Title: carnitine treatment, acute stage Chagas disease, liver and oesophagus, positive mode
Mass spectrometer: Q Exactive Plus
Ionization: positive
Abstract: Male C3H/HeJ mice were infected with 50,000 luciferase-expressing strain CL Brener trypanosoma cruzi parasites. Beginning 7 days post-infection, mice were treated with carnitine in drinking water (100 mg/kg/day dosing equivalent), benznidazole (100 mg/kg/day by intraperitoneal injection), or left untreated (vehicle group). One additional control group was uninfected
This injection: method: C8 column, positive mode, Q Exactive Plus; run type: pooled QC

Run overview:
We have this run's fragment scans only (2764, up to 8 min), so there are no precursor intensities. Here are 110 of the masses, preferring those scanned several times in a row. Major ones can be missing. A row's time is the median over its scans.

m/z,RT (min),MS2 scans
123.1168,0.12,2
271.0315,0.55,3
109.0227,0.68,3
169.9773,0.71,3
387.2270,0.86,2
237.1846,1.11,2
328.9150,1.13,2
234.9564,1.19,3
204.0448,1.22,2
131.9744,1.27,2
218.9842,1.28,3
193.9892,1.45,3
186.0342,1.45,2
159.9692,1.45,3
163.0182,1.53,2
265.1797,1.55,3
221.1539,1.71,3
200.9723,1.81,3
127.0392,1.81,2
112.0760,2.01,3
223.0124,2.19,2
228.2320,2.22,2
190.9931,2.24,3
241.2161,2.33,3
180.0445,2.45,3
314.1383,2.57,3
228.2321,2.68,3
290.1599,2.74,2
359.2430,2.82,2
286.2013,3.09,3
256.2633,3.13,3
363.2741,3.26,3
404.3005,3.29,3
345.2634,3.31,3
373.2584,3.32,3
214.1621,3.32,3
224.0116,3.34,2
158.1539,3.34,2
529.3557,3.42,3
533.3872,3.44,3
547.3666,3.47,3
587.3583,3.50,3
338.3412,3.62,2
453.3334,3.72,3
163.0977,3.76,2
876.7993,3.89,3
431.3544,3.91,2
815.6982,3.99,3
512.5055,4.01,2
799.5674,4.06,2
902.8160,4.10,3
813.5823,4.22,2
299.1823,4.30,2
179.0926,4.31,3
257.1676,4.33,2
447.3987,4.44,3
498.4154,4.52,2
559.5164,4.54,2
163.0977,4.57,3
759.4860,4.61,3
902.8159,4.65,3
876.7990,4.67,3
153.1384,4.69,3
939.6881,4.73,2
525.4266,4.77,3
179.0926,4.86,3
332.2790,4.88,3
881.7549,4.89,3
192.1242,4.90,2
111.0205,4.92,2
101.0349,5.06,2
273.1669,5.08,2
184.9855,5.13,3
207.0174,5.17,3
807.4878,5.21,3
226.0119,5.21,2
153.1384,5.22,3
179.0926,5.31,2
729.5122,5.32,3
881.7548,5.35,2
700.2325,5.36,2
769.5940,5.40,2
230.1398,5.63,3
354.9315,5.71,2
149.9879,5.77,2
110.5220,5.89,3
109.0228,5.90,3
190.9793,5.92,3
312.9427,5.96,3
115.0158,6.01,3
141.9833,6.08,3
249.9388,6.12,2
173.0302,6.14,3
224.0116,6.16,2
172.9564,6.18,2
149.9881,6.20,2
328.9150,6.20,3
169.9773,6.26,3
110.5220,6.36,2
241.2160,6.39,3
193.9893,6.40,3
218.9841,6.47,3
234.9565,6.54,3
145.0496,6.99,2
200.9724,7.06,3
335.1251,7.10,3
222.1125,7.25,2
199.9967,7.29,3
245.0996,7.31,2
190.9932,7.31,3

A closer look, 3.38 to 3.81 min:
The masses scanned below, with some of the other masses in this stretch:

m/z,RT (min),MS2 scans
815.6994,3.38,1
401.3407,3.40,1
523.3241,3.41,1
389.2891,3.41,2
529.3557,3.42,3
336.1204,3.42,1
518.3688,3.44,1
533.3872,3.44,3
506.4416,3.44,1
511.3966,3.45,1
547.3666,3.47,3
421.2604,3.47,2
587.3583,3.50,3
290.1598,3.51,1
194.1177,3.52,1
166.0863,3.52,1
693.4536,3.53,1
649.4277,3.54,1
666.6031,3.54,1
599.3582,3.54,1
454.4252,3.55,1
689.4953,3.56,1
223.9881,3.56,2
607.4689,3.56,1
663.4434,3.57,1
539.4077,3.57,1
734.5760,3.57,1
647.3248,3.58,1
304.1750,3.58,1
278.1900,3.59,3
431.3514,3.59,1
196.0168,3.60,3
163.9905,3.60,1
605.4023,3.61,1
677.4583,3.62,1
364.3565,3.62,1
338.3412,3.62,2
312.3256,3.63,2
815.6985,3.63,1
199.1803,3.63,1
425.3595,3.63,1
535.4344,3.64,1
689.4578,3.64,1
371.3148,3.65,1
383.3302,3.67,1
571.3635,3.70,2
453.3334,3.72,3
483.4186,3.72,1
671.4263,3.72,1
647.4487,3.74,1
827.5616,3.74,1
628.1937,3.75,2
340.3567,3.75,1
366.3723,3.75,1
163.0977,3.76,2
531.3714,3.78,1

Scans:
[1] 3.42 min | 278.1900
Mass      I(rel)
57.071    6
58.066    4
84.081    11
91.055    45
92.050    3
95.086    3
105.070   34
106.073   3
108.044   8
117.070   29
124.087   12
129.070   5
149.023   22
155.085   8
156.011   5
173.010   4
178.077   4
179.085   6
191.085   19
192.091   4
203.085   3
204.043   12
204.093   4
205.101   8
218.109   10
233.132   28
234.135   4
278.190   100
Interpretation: Fragment formulas: 105.070 C8H9+, 91.055 C7H7+. Composition C20H24N+; not identified further. Likely class: Dibenzocycloheptenes.

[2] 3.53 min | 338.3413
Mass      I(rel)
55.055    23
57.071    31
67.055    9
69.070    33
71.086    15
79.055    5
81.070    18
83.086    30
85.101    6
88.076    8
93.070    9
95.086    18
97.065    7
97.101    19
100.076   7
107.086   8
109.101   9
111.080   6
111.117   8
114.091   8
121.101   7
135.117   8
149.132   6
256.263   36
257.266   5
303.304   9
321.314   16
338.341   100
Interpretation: Fragments: 256.263 C16H34NO+, 69.070 C5H9+, 57.071 C4H9+. C22H44NO+; most likely C22H43NO as [M+H]+. No structure assigned.

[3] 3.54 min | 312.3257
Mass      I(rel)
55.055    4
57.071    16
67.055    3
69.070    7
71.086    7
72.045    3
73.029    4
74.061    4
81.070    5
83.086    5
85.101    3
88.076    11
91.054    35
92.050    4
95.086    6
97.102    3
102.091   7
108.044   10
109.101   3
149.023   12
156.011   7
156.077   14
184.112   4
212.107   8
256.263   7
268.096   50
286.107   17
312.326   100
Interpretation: Composition C20H42NO+; not identified further. A better scan would help confirm this.

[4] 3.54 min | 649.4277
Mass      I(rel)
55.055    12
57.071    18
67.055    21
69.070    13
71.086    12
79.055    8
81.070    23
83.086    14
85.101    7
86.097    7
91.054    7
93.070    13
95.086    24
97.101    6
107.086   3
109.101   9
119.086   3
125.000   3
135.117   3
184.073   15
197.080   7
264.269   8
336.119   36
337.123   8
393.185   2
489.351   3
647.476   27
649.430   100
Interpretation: Fragments with one fitting formula: 95.086 C7H11+, 83.086 C6H11+, 81.070 C6H9+, 67.055 C5H7+, 57.071 C4H9+.

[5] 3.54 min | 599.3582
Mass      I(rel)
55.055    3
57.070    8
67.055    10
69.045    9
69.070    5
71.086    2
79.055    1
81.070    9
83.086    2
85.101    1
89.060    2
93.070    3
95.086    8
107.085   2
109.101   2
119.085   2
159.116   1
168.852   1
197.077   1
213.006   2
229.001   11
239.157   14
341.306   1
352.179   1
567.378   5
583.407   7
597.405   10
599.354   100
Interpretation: Fragments with one fitting formula: 95.086 C7H11+, 81.070 C6H9+, 69.045 C3H5N2+, 67.055 C5H7+, 57.070 C4H9+.

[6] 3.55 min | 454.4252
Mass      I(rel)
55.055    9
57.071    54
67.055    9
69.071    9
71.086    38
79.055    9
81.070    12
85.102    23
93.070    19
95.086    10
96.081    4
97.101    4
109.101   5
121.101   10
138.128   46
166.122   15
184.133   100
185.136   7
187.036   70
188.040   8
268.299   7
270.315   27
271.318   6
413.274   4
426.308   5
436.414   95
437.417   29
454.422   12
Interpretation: Assigned ions: 436.414 C28H54NO2+, 270.315 C18H40N+, 184.133 C10H18NO2+, 138.128 C9H16N+, 71.086 C5H11+, 57.071 C4H9+. Likely 10-(octadecylamino)-10-oxodecanoic acid, CCCCCCCCCCCCCCCCCCNC(=O)CCCCCCCCC(=O)O or a close isomer (C28H55NO3, [M+H]+). Likely class: Fatty Acyls.

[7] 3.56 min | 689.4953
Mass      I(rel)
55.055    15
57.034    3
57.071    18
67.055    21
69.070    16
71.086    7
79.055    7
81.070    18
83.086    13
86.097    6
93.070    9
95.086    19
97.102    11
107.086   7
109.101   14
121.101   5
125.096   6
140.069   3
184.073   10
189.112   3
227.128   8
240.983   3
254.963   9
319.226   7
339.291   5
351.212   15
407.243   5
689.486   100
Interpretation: Fragments with one fitting formula: 95.086 C7H11+, 81.070 C6H9+, 69.070 C5H9+, 67.055 C5H7+, 57.071 C4H9+.

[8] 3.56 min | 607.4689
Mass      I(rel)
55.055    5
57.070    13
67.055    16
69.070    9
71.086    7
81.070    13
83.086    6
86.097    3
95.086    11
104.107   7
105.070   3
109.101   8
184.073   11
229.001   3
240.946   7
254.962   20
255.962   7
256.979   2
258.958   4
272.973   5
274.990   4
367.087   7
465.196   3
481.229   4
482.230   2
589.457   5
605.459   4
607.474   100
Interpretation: Losses from the precursor: H2O to 589.457. Fragments with one fitting formula: 95.086 C7H11+, 81.070 C6H9+, 69.070 C5H9+, 67.055 C5H7+, 57.070 C4H9+.

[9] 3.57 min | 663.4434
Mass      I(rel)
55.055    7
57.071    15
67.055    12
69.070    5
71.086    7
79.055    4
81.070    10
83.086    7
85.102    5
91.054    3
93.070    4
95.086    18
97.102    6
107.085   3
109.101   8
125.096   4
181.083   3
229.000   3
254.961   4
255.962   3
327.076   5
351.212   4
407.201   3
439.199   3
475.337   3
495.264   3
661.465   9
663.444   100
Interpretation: Fragments with one fitting formula: 109.101 C8H13+, 95.086 C7H11+, 81.070 C6H9+, 67.055 C5H7+, 57.071 C4H9+.

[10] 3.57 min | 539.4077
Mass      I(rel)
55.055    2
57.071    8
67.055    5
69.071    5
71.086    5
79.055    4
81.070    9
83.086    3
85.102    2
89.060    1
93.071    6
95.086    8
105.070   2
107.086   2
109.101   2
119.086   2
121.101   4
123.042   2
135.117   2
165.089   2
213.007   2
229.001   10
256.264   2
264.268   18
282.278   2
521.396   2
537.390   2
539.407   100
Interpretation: Losses from the precursor: H2O to 521.396. Fragments with one fitting formula: 95.086 C7H11+, 93.071 C7H9+, 81.070 C6H9+, 67.055 C5H7+, 57.071 C4H9+.

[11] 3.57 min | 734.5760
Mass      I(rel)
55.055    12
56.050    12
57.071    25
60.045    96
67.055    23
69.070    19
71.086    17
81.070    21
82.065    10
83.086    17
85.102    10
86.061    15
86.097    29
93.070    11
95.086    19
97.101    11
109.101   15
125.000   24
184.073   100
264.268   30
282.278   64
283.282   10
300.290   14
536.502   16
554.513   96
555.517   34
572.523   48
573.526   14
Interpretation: Losses from the precursor: C6H10O5 to 572.523, C6H12O6 to 554.513. Fragments with one fitting formula: 86.097 C5H12N+, 81.070 C6H9+, 67.055 C5H7+, 60.045 C2H6NO+, 57.071 C4H9+.

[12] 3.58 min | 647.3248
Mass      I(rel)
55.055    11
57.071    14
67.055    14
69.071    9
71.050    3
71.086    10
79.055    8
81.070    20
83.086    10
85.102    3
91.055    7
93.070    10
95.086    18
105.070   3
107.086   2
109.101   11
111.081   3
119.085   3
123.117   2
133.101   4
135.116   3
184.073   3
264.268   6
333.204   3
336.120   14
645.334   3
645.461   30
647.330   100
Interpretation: Fragments with one fitting formula: 109.101 C8H13+, 95.086 C7H11+, 81.070 C6H9+, 67.055 C5H7+, 57.071 C4H9+.

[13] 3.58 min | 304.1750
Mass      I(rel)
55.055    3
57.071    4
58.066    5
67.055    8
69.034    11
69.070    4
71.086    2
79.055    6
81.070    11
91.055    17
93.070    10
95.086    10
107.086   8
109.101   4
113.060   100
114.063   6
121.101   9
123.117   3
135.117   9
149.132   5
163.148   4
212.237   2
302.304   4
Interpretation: Peaks explained: 113.060 C6H9O2+, 95.086 C7H11+, 93.070 C7H9+, 91.055 C7H7+, 81.070 C6H9+, 69.034 C4H5O+. Tentatively C=C(C)C(=O)OCCOCCOCCOC(=O)C(=C)C or a related isomer (C14H22O6, [M+NH4]+).
Structure candidates for C14H22O6 [M+NH4]+, most likely first: C=C(C)C(=O)OCCOCCOCCOC(=O)C(=C)C, p=0.40; not listed, p=0.60

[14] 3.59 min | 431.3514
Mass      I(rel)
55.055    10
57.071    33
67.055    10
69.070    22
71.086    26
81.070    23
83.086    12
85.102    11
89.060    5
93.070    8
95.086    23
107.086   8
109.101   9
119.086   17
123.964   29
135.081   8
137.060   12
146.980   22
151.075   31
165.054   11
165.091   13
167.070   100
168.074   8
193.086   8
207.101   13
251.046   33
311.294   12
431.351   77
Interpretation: Assigned ions: 167.070 C9H11O3+, 151.075 C9H11O2+, 57.071 C4H9+. Ion formula probably C28H47O3+.
Structure candidates for C28H46O3 [M+H]+, most likely first: CC(=CCC1=C(O)C(C)=C(C)C(=O)C1=O)CCCC(C)CCCC(C)CCCC(C)C, p=0.09; CC1=C(C)C2=C(CCC(C)(CCCC(C)CCCC(C)CCCC(C)C)O2)C(=O)C1=O, p=0.07; COC1=C(CC=C(C)CCCC(C)CCCC(C)CCCC(C)C)C(=O)C(C)=CC1=O, p=0.04; Cc1c(O)cc2c(c1C)OC(C)(CCCC(C)CCCC(C)CCCC(C)C)CC2=O, p=0.03; not listed, p=0.77

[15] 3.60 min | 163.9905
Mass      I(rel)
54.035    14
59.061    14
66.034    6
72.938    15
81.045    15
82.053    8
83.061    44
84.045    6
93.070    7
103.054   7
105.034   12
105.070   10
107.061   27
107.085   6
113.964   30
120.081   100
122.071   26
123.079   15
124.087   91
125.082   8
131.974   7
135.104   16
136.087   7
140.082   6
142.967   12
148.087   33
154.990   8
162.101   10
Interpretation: Unassigned.

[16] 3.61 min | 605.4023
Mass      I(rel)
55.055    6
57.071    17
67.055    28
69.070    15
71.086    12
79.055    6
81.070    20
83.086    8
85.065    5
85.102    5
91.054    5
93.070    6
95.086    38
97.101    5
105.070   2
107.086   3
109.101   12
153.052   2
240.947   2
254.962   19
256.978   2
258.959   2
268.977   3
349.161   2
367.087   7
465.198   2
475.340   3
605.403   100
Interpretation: Tentative formulas, best first: C35H57O8+ 0.25; C39H57O3S+ 0.20; C33H58NaO8+ 0.16. Fragments with one fitting formula: 95.086 C7H11+, 81.070 C6H9+, 69.070 C5H9+, 67.055 C5H7+, 57.071 C4H9+.

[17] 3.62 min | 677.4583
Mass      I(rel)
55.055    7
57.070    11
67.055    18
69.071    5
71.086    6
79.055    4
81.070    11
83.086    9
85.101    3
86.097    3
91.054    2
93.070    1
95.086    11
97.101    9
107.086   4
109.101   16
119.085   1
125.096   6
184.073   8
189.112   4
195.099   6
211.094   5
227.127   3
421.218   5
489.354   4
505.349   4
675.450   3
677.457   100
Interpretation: Tentative formulas, best first: C34H65N2O11+ 0.24. Fragments with one fitting formula: 109.101 C8H13+, 95.086 C7H11+, 81.070 C6H9+, 67.055 C5H7+, 57.070 C4H9+.

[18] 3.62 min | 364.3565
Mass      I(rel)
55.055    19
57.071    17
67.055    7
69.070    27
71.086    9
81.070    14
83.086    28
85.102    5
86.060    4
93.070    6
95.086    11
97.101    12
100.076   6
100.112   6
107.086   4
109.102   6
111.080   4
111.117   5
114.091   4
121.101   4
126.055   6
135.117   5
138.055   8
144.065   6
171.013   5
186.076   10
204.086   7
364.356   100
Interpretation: Assigned ions: 83.086 C6H11+, 69.070 C5H9+, 57.071 C4H9+, 55.055 C4H7+. C24H46NO+; most likely C24H45NO as [M+H]+. No structure assigned.

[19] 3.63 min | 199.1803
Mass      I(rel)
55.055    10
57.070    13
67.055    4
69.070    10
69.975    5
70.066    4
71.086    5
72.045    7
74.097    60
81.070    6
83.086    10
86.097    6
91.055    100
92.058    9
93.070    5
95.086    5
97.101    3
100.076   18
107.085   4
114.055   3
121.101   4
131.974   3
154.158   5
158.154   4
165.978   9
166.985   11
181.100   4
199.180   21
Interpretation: Ion formula probably C11H23N2O+. The call may need more than this one scan.
Structure candidates for C11H22N2O [M+H]+, most likely first: 3-cyclohexyl-1,1-diethylurea, CCN(CC)C(=O)NC1CCCCC1, p=0.23; not listed, p=0.77

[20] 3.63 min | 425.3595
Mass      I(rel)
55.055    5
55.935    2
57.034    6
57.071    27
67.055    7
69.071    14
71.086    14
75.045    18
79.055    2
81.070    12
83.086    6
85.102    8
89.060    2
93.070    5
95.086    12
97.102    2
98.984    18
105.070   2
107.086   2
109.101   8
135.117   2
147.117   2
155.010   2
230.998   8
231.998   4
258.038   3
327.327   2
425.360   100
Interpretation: Ion formula probably C24H50NaO4+. Another ion of the same compound would help confirm this.

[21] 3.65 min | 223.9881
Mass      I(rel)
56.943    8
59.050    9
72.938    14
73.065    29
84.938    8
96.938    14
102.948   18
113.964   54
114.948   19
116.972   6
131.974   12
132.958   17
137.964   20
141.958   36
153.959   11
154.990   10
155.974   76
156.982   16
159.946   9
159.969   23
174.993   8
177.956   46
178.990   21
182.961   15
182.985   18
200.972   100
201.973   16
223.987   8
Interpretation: Likely inorganic or metal-containing ion.

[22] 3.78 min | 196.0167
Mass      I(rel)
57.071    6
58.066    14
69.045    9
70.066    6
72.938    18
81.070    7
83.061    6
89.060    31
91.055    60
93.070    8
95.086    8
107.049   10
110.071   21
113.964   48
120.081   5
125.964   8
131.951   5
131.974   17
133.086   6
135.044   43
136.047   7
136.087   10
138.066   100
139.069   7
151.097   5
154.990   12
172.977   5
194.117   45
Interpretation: Fragments with one fitting formula: 107.049 C7H7O+, 91.055 C7H7+, 69.045 C3H5N2+. Often a marker: 91.055 (benzyl or tropylium); isomers are possible.

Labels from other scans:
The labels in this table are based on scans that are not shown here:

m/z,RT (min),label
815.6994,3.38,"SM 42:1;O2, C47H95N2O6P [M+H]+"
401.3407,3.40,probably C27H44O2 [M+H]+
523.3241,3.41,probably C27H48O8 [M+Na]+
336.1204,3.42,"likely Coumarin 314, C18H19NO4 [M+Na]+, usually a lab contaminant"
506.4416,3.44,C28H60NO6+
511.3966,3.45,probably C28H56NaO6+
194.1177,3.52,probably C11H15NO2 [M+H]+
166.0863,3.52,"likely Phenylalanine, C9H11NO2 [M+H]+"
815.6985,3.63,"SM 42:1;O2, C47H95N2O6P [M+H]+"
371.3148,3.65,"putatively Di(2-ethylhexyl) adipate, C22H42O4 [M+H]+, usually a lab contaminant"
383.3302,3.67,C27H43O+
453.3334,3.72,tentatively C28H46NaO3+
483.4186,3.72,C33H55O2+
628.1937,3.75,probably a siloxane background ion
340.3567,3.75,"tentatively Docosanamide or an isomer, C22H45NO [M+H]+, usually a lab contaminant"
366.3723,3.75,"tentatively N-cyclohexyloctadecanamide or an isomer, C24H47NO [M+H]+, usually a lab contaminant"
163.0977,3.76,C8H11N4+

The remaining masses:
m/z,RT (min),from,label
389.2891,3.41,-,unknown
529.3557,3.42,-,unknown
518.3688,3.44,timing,probably [M+NH4]+ of the molecule that gives 523.3241 (C27H48O8)
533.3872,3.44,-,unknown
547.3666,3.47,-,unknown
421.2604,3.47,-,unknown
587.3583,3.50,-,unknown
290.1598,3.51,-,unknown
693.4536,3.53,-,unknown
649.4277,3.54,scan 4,unknown
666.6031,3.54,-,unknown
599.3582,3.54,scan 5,unknown
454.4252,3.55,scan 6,"likely 10-(octadecylamino)-10-oxodecanoic acid or an isomer, C28H55NO3 [M+H]+, usually a lab contaminant"
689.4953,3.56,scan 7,unknown
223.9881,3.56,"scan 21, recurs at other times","probably an inorganic or metal-containing ion (perhaps background, or a peak's tail)"
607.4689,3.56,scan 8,unknown
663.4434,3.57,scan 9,unknown
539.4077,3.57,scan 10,unknown
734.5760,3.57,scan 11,unknown
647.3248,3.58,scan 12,unknown
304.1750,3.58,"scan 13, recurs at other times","tentatively C=C(C)C(=O)OCCOCCOCCOC(=O)C(=C)C or an isomer, C14H22O6 [M+NH4]+, usually a lab contaminant (perhaps background, or a peak's tail)"
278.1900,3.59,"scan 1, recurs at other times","C20H24N+ (perhaps background, or a peak's tail)"
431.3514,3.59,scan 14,tentatively C28H47O3+
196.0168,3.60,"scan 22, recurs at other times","unknown (perhaps background, or a peak's tail)"
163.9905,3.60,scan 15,unknown
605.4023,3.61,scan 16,unknown
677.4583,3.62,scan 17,unknown
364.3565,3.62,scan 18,probably C24H45NO [M+H]+
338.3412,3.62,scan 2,probably C22H43NO [M+H]+
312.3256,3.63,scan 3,probably C20H42NO+
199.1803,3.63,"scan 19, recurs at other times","tentatively C11H23N2O+ (perhaps background, or a peak's tail)"
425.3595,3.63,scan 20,tentatively C24H50NaO4+
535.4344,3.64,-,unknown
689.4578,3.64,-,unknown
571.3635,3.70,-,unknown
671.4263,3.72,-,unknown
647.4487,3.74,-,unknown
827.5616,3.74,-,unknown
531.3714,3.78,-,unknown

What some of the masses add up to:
- At 3.41 min, 2 masses probably come from one molecule, C27H48O8: 523.3241 [M+Na]+ and 518.3688 [M+NH4]+.